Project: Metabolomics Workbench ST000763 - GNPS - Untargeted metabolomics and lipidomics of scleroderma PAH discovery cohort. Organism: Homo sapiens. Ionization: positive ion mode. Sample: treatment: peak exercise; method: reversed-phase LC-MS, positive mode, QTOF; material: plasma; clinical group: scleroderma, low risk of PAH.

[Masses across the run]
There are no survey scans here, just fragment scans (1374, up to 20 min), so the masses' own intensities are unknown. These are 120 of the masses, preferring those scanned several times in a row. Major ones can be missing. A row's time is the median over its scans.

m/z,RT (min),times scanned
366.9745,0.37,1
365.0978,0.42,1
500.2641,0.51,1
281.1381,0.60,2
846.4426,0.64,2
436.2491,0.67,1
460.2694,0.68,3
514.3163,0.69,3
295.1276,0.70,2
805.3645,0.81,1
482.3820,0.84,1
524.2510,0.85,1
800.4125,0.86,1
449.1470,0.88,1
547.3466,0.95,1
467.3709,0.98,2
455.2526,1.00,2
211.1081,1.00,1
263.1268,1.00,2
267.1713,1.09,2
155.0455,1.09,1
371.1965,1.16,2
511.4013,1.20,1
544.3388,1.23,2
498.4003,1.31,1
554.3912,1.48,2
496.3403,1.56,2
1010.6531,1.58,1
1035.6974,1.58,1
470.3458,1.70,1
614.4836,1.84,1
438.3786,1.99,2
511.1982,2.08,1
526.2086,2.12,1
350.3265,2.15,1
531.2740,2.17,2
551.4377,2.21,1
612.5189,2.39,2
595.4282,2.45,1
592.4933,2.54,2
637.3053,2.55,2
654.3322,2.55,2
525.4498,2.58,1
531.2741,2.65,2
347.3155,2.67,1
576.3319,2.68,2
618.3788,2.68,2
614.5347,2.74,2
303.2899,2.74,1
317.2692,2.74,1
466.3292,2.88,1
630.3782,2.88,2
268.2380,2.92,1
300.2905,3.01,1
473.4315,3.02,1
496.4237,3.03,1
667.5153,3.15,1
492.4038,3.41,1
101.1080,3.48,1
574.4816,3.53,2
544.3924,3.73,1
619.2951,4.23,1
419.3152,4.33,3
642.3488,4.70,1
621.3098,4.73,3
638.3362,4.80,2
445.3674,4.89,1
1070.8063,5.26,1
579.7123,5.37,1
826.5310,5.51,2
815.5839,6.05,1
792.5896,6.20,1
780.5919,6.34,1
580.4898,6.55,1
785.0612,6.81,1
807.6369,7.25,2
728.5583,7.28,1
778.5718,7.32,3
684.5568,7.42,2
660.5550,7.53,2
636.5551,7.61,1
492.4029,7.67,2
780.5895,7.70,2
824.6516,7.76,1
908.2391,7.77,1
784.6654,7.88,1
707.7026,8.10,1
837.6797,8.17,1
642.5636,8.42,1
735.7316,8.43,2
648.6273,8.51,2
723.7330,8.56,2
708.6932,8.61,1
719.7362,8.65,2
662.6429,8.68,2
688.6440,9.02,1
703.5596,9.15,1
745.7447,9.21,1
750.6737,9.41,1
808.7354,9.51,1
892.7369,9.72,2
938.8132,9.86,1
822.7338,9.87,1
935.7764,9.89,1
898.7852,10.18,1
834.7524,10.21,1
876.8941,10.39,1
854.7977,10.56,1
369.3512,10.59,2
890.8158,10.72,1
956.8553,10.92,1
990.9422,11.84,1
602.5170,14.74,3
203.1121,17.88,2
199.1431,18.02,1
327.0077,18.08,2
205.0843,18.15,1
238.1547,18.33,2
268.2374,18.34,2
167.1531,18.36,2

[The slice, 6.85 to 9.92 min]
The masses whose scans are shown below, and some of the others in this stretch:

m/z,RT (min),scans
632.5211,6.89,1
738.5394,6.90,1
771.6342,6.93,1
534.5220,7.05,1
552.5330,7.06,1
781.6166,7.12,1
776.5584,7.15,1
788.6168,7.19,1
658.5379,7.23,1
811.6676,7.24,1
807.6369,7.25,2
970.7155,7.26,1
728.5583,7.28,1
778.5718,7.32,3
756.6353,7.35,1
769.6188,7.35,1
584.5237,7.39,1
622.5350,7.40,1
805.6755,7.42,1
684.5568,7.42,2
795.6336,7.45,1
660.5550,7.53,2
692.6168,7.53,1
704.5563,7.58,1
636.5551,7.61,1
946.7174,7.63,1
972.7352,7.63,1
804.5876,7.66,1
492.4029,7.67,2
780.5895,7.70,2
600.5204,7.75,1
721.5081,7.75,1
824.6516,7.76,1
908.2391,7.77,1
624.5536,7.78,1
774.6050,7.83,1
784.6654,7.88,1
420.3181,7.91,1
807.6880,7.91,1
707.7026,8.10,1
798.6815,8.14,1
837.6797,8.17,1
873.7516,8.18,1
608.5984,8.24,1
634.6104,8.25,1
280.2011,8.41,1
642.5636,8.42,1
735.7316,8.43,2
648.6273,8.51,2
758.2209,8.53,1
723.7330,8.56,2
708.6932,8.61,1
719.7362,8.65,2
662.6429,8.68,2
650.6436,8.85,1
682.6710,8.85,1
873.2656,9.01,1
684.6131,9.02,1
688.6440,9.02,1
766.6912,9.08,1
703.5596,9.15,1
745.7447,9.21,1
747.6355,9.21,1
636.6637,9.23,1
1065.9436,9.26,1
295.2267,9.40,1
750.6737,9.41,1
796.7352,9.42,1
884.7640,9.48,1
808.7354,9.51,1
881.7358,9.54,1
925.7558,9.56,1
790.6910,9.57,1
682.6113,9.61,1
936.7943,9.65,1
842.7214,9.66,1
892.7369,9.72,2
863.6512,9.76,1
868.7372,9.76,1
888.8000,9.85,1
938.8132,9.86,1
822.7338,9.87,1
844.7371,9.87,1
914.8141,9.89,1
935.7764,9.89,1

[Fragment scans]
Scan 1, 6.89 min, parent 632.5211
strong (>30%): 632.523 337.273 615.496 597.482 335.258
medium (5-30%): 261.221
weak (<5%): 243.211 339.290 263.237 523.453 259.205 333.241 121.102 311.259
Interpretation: diacylglycerol; DG 18:2_18:3; C39H66O5; [M+NH4]+.
Peaks:
  243.211: C18H27+
  261.221: C18H29O+
  335.258: C21H35O3+
  337.273: C21H37O3+
  615.496: C39H67O5+ (NH3 lost)
  632.523: C39H70NO5+ precursor

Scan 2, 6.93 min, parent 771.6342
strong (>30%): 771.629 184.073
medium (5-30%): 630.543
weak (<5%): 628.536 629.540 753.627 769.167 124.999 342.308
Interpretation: Lipid: SM 39:2;O2 (C44H87N2O6P, [M+H]+). Only the total of carbons and double bonds is known.
Peaks:
  184.073: C5H15NO4P+
  753.627: C44H86N2O5P+ (H2O lost)
  771.629: C44H88N2O6P+ precursor

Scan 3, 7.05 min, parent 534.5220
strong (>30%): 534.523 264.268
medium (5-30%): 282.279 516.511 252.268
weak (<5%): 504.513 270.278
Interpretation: Composition C35H68NO2+; not identified further. (p = 1.00). Class: Sphingolipids.
Peaks:
  252.268: C17H34N+
  264.268: C18H34N+
  282.279: C18H36NO+
  504.513: C34H66NO+ (CH2O lost)
  516.511: C35H66NO+ (H2O lost)
  534.523: C35H68NO2+ precursor

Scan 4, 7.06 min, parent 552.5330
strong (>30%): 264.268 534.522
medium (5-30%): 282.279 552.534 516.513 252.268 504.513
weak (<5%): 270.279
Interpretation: ceramide; Cer 18:1;O2/17:0; C35H69NO3; [M+H]+. Double-bond positions are not determined.
Peaks:
  252.268: C17H34N+
  264.268: C18H34N+
  270.279: C17H36NO+
  282.279: C18H36NO+
  504.513: C34H66NO+ (CH4O2 lost)
  516.513: C35H66NO+ (2 H2O lost)
  534.522: C35H68NO2+ (H2O lost)
  552.534: C35H70NO3+ precursor

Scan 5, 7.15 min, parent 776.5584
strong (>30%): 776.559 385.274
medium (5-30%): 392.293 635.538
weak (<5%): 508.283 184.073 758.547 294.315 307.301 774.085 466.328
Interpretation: Composition C45H79NO7P+; not identified further. (p = 1.00). Class: Glycerophospholipids.
Peaks:
  184.073: C5H15NO4P+
  508.283: C27H43NO6P+
  758.547: C45H77NO6P+ (H2O lost)
  776.559: C45H79NO7P+ precursor

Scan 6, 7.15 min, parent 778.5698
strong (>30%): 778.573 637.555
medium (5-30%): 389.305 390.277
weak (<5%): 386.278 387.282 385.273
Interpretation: Composition C45H81NO7P+; not identified further. (p = 0.99). Class: Glycerophospholipids.
Peaks:
  389.305: C25H41O3+
  637.555: C43H73O3+
  778.573: C45H81NO7P+ precursor

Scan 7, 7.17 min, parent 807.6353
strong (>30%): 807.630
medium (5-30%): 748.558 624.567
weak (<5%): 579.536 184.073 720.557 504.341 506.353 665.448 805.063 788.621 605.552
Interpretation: [M+Na]+ of SM 40:2;O2, C45H89N2O6P. (p = 0.97).
Peaks:
  504.341: C24H52NNaO6P+
  748.558: C42H80NNaO6P+ (C3H9N lost)
  807.630: C45H89N2NaO6P+ precursor

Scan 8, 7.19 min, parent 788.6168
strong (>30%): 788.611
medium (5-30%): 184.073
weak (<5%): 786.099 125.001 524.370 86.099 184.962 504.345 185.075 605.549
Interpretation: Fragments are those of a phosphatidylcholine. Mass fits PC 36:1, C44H86NO8P, as [M+H]+.
Peaks:
  125.001: C2H6O4P+
  184.073: C5H15NO4P+
  524.370: C26H55NO7P+
  788.611: C44H87NO8P+ precursor

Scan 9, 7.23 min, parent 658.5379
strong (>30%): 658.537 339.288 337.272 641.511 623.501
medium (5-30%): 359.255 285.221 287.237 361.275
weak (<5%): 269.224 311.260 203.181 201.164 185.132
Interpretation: [M+NH4]+ of DG 38:6, C41H68O5 (rule-based lipid annotation).
Peaks:
  185.132: C14H17+
  201.164: C15H21+
  285.221: C20H29O+
  287.237: C20H31O+
  337.272: C21H37O3+
  339.288: C21H39O3+
  361.275: C23H37O3+
  623.501: C41H67O4+ (H2O + NH3 lost)
  641.511: C41H69O5+ (NH3 lost)
  658.537: C41H72NO5+ precursor

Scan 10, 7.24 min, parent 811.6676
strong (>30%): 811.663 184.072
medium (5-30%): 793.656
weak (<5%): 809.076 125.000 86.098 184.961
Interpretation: Fragments are those of a sphingomyelin. Mass fits SM 42:3;O2, C47H91N2O6P, as [M+H]+. Sum composition; the individual chains are not resolved.
Peaks:
  125.000: C2H6O4P+
  184.072: C5H15NO4P+
  793.656: C47H90N2O5P+ (H2O lost)
  811.663: C47H92N2O6P+ precursor

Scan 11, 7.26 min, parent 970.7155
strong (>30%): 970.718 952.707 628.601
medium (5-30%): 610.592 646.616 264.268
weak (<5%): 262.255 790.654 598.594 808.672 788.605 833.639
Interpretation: C54H100NO13+; most likely C54H99NO13 as [M+H]+. No structure assigned. (p = 0.99).
Peaks:
  262.255: C18H32N+
  264.268: C18H34N+
  598.594: C41H76NO+
  610.592: C42H76NO+
  628.601: C42H78NO2+
  646.616: C42H80NO3+
  790.654: C48H88NO7+
  952.707: C54H98NO12+ (H2O lost)
  970.718: C54H100NO13+ precursor

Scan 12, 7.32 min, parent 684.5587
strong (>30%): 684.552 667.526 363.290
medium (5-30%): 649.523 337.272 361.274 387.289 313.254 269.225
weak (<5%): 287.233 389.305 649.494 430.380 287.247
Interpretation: diacylglycerol; DG 40:7; C43H70O5; [M+NH4]+. Only the total of carbons and double bonds is known.
Peaks:
  269.225: C20H29+
  313.254: C22H33O+
  337.272: C21H37O3+
  361.274: C23H37O3+
  363.290: C23H39O3+
  387.289: C25H39O3+
  389.305: C25H41O3+
  649.523: C43H69O4+ (H2O + NH3 lost)
  667.526: C43H71O5+ (NH3 lost)
  684.552: C43H74NO5+ precursor

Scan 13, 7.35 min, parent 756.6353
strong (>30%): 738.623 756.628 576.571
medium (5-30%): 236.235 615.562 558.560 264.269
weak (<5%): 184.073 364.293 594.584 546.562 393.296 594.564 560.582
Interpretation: C44H86NO8+; most likely C44H85NO8 as [M+H]+. No structure assigned. (p = 0.99). Class: Sphingolipids.
Peaks:
  264.269: C18H34N+
  558.560: C38H72NO+
  576.571: C38H74NO2+
  594.584: C38H76NO3+
  738.623: C44H84NO7+ (H2O lost)
  756.628: C44H86NO8+ precursor

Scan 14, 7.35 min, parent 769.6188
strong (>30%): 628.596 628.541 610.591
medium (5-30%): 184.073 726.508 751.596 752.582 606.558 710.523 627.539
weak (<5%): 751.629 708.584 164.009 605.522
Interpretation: Composition C44H86N2O6P+; not identified further. (p = 0.97). Class: Organic phosphoric acids and derivatives.
Peaks:
  184.073: C5H15NO4P+
  610.591: C42H76NO+
  628.541: C37H75NO4P+

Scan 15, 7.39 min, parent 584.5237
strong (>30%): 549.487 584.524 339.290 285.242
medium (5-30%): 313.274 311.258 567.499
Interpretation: DG 32:1, C35H66O5, [M+NH4]+; diacylglycerol by its class-specific fragments.
Peaks:
  285.242: C17H33O3+
  311.258: C19H35O3+
  313.274: C19H37O3+
  339.290: C21H39O3+
  549.487: C35H65O4+ (H2O + NH3 lost)
  567.499: C35H67O5+ (NH3 lost)
  584.524: C35H70NO5+ precursor

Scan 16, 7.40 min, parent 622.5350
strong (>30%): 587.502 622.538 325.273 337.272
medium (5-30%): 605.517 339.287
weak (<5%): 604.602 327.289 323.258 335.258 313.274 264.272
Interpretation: Tentative composition C38H72NO5+.
Peaks:
  325.273: C20H37O3+
  337.272: C21H37O3+
  339.287: C21H39O3+
  587.502: C38H67O4+ (H2O + NH3 lost)
  605.517: C38H69O5+ (NH3 lost)
  622.538: C38H72NO5+ precursor

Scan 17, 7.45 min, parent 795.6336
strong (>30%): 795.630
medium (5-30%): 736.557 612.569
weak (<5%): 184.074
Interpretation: C44H89N2NaO6P+; most likely C44H89N2O6P as [M+Na]+. No structure assigned. (p = 0.95). Class: Sphingolipids.
Peaks:
  736.557: C41H80NNaO6P+ (C3H9N lost)
  795.630: C44H89N2NaO6P+ precursor

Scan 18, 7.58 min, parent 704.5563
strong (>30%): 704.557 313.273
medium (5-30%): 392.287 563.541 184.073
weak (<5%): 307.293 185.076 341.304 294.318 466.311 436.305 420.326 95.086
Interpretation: Composition C39H79NO7P+; not identified further. (p = 0.99). Class: Glycerophospholipids.
Peaks:
  184.073: C5H15NO4P+
  313.273: C19H37O3+
  341.304: C21H41O3+
  563.541: C37H71O3+
  704.557: C39H79NO7P+ precursor

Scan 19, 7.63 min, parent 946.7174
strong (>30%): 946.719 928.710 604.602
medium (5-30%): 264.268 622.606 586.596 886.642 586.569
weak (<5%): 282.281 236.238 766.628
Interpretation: C52H100NO13+; most likely C52H99NO13 as [M+H]+. No structure assigned. (p = 1.00). Class: Sphingolipids.
Peaks:
  264.268: C18H34N+
  282.281: C18H36NO+
  586.596: C40H76NO+
  604.602: C40H78NO2+
  928.710: C52H98NO12+ (H2O lost)
  946.719: C52H100NO13+ precursor

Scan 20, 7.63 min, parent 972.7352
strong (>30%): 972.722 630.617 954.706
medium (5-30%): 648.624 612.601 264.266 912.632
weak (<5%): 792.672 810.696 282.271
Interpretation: C54H102NO13+; most likely C54H101NO13 as [M+H]+. No structure assigned. (p = 0.99). Class: Sphingolipids.
Peaks:
  630.617: C42H80NO2+
  792.672: C48H90NO7+
  810.696: C52H92NO5+
  954.706: C54H98O13+•

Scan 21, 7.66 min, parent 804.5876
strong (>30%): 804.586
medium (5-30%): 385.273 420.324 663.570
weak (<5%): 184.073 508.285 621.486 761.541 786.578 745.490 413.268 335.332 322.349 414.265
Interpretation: Composition C47H83NO7P+; not identified further. (p = 0.95). Class: Glycerophospholipids.
Peaks:
  184.073: C5H15NO4P+
  508.285: C27H43NO6P+
  786.578: C47H81NO6P+ (H2O lost)
  804.586: C47H83NO7P+ precursor

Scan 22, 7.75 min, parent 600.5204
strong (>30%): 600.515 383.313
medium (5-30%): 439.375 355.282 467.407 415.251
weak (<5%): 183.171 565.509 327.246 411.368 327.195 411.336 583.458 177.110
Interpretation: triacylglycerol; TG 32:0; C35H66O6; [M+NH4]+.
Peaks:
  383.313: C23H43O4+
  467.407: C29H55O4+
  600.515: C35H70NO6+ precursor

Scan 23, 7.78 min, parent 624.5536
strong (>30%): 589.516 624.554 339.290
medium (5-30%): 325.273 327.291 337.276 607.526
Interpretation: Lipid: DG 35:2 (C38H70O5, [M+NH4]+). Only the total of carbons and double bonds is known.
Peaks:
  325.273: C20H37O3+
  327.291: C20H39O3+
  339.290: C21H39O3+
  589.516: C38H69O4+ (H2O + NH3 lost)
  607.526: C38H71O5+ (NH3 lost)
  624.554: C38H74NO5+ precursor

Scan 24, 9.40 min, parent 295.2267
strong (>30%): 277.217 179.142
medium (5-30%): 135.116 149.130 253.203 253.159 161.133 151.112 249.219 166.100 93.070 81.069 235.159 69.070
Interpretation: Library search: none. Formula candidates: C18H31O3+ 0.92. If right, neutral C18H30O3, [M+H]+. If C18H31O3+: assigned ions: 277.217 C18H29O2+, 179.142 C12H19O+, 161.133 C12H17+, 151.112 C10H15O+, 135.116 C10H15+, 93.070 C7H9+, 69.070 C5H9+. Losses from the precursor: H2O to 277.217.

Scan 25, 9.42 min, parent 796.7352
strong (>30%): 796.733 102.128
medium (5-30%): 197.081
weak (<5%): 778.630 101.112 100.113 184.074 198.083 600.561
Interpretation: Tentative composition C49H98NO6+. This scan alone may not settle the call. (p = 0.79).
Peaks:
  197.081: C10H13O4+
  796.733: C49H98NO6+ precursor

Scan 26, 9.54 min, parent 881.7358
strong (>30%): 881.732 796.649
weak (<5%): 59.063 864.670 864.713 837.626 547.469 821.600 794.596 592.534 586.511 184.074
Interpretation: Tentative composition C55H97N2O6+. Another ion of the same compound would help confirm this. (p = 0.80).
Peaks:
  796.649: C50H86NO6+ (C5H11N lost)
  881.732: C55H97N2O6+ precursor

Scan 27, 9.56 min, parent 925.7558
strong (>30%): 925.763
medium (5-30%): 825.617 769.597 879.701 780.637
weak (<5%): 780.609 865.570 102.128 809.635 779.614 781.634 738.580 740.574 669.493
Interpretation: Tentative composition C57H101N2O7+. Another ion of the same compound would help confirm this. (p = 0.67).
Peaks:
  102.128: C6H16N+
  669.493: C41H67NO6+•
  738.580: C47H78O6+•
  740.574: C45H76N2O6+•
  769.597: C48H81O7+
  779.614: C50H83O6+
  780.609: C49H82NO6+
  781.634: C50H85O6+
  809.635: C50H85N2O6+
  879.701: C55H93NO7+•
  925.763: C57H101N2O7+ precursor

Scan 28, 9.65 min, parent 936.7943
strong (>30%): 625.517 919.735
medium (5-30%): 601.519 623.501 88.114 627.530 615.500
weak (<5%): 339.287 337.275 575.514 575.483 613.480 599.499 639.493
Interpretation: C60H106NO6+; most likely C60H102O6 as [M+NH4]+. No structure assigned. (p = 0.81).
Peaks:
  601.519: C39H69O4+
  615.500: C39H67O5+
  623.501: C41H67O4+
  625.517: C41H69O4+

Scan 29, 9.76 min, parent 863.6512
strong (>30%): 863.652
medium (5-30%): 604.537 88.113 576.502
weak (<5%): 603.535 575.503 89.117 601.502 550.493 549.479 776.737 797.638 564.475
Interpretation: Tentative composition C53H92KO6+.
Peaks:
  549.479: C37H66K+
  575.503: C37H67O4+
  576.502: C39H69K+•
  603.535: C39H71O4+
  604.537: C41H73K+•
  797.638: C49H90KO5+ (C4H2O lost)
  863.652: C53H92KO6+ precursor

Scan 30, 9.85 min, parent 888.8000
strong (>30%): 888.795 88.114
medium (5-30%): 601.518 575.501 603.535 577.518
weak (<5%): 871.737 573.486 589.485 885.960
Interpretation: Composition C56H106NO6+; not identified further. (p = 0.97). Class: Glycerolipids.
Peaks:
  575.501: C37H67O4+
  577.518: C37H69O4+
  601.518: C39H69O4+
  603.535: C39H71O4+
  888.795: C56H106NO6+ precursor

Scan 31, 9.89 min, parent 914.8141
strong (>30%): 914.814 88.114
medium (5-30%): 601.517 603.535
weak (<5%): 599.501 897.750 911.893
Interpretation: Composition C58H108NO6+; not identified further. This scan alone may not settle the call.

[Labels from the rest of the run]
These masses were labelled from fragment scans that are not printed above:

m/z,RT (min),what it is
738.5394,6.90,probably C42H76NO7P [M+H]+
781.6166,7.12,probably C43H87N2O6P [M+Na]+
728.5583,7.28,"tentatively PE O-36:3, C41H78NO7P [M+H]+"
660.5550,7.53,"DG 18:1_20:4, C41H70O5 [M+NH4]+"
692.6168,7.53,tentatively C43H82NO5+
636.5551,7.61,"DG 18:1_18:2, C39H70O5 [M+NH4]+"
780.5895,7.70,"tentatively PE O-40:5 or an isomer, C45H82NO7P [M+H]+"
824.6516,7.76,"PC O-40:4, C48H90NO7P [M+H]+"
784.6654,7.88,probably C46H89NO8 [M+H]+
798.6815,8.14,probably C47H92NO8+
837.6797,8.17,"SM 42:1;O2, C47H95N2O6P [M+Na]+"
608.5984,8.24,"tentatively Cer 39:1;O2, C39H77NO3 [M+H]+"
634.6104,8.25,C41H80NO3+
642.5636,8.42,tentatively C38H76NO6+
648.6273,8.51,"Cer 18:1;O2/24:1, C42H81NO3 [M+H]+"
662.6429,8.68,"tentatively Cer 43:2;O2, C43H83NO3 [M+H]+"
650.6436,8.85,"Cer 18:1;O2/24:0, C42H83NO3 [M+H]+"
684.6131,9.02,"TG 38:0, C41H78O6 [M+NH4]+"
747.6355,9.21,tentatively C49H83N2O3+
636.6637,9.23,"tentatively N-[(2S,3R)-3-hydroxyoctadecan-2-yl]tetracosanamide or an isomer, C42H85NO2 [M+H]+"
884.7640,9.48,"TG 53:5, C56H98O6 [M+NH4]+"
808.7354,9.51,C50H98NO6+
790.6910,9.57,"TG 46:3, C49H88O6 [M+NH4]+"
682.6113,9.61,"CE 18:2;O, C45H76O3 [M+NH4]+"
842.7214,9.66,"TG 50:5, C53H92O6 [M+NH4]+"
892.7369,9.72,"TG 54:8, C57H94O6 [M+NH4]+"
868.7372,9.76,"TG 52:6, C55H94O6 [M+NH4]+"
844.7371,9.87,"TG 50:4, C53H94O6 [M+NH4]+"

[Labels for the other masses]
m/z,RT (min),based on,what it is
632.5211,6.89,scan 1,"DG 18:2_18:3, C39H66O5 [M+NH4]+"
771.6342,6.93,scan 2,"SM 39:2;O2, C44H87N2O6P [M+H]+"
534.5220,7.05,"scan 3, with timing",probably [M+H-H2O]+ of the molecule that gives 552.5330 (Cer 18:1;O2/17:0)
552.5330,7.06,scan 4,"Cer 18:1;O2/17:0, C35H69NO3 [M+H]+"
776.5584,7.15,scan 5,C45H79NO7P+
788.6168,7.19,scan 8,"PC 36:1, C44H86NO8P [M+H]+"
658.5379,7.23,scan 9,"DG 38:6, C41H68O5 [M+NH4]+"
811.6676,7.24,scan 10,"SM 42:3;O2, C47H91N2O6P [M+H]+"
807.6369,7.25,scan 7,"SM 40:2;O2, C45H89N2O6P [M+Na]+"
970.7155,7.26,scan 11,probably C54H99NO13 [M+H]+
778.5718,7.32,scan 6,C45H81NO7P+
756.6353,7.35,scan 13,probably C44H85NO8 [M+H]+
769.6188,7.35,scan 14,C44H86N2O6P+
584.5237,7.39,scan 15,"DG 32:1, C35H66O5 [M+NH4]+"
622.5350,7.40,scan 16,tentatively C38H72NO5+
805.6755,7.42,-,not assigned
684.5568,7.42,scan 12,"DG 40:7, C43H70O5 [M+NH4]+"
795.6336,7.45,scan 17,probably C44H89N2O6P [M+Na]+
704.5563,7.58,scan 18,C39H79NO7P+
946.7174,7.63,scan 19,probably C52H99NO13 [M+H]+
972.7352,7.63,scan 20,probably C54H101NO13 [M+H]+
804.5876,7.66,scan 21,C47H83NO7P+
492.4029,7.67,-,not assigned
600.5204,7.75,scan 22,"TG 32:0, C35H66O6 [M+NH4]+"
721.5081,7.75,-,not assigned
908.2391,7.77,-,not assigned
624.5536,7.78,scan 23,"DG 35:2, C38H70O5 [M+NH4]+"
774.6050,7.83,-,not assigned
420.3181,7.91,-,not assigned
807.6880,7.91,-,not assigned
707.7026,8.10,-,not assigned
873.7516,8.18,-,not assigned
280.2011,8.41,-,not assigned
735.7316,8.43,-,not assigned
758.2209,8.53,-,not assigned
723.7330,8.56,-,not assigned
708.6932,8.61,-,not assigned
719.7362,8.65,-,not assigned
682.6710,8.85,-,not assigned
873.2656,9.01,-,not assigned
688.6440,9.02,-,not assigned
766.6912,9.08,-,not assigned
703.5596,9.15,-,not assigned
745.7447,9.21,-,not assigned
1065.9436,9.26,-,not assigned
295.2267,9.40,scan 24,not assigned
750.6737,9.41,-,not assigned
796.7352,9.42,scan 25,tentatively C49H98NO6+
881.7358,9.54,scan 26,tentatively C55H97N2O6+
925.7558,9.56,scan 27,tentatively C57H101N2O7+
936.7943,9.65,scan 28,probably C60H102O6 [M+NH4]+
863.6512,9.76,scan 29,tentatively C53H92KO6+
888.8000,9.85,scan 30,C56H106NO6+
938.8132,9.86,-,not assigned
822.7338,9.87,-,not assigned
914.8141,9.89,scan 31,probably C58H108NO6+
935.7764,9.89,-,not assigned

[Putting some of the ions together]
- At 7.06 min, 2 masses probably come from one molecule, Cer 18:1;O2/17:0 (C35H69NO3): 552.5330 [M+H]+ and 534.5220 [M+H-H2O]+.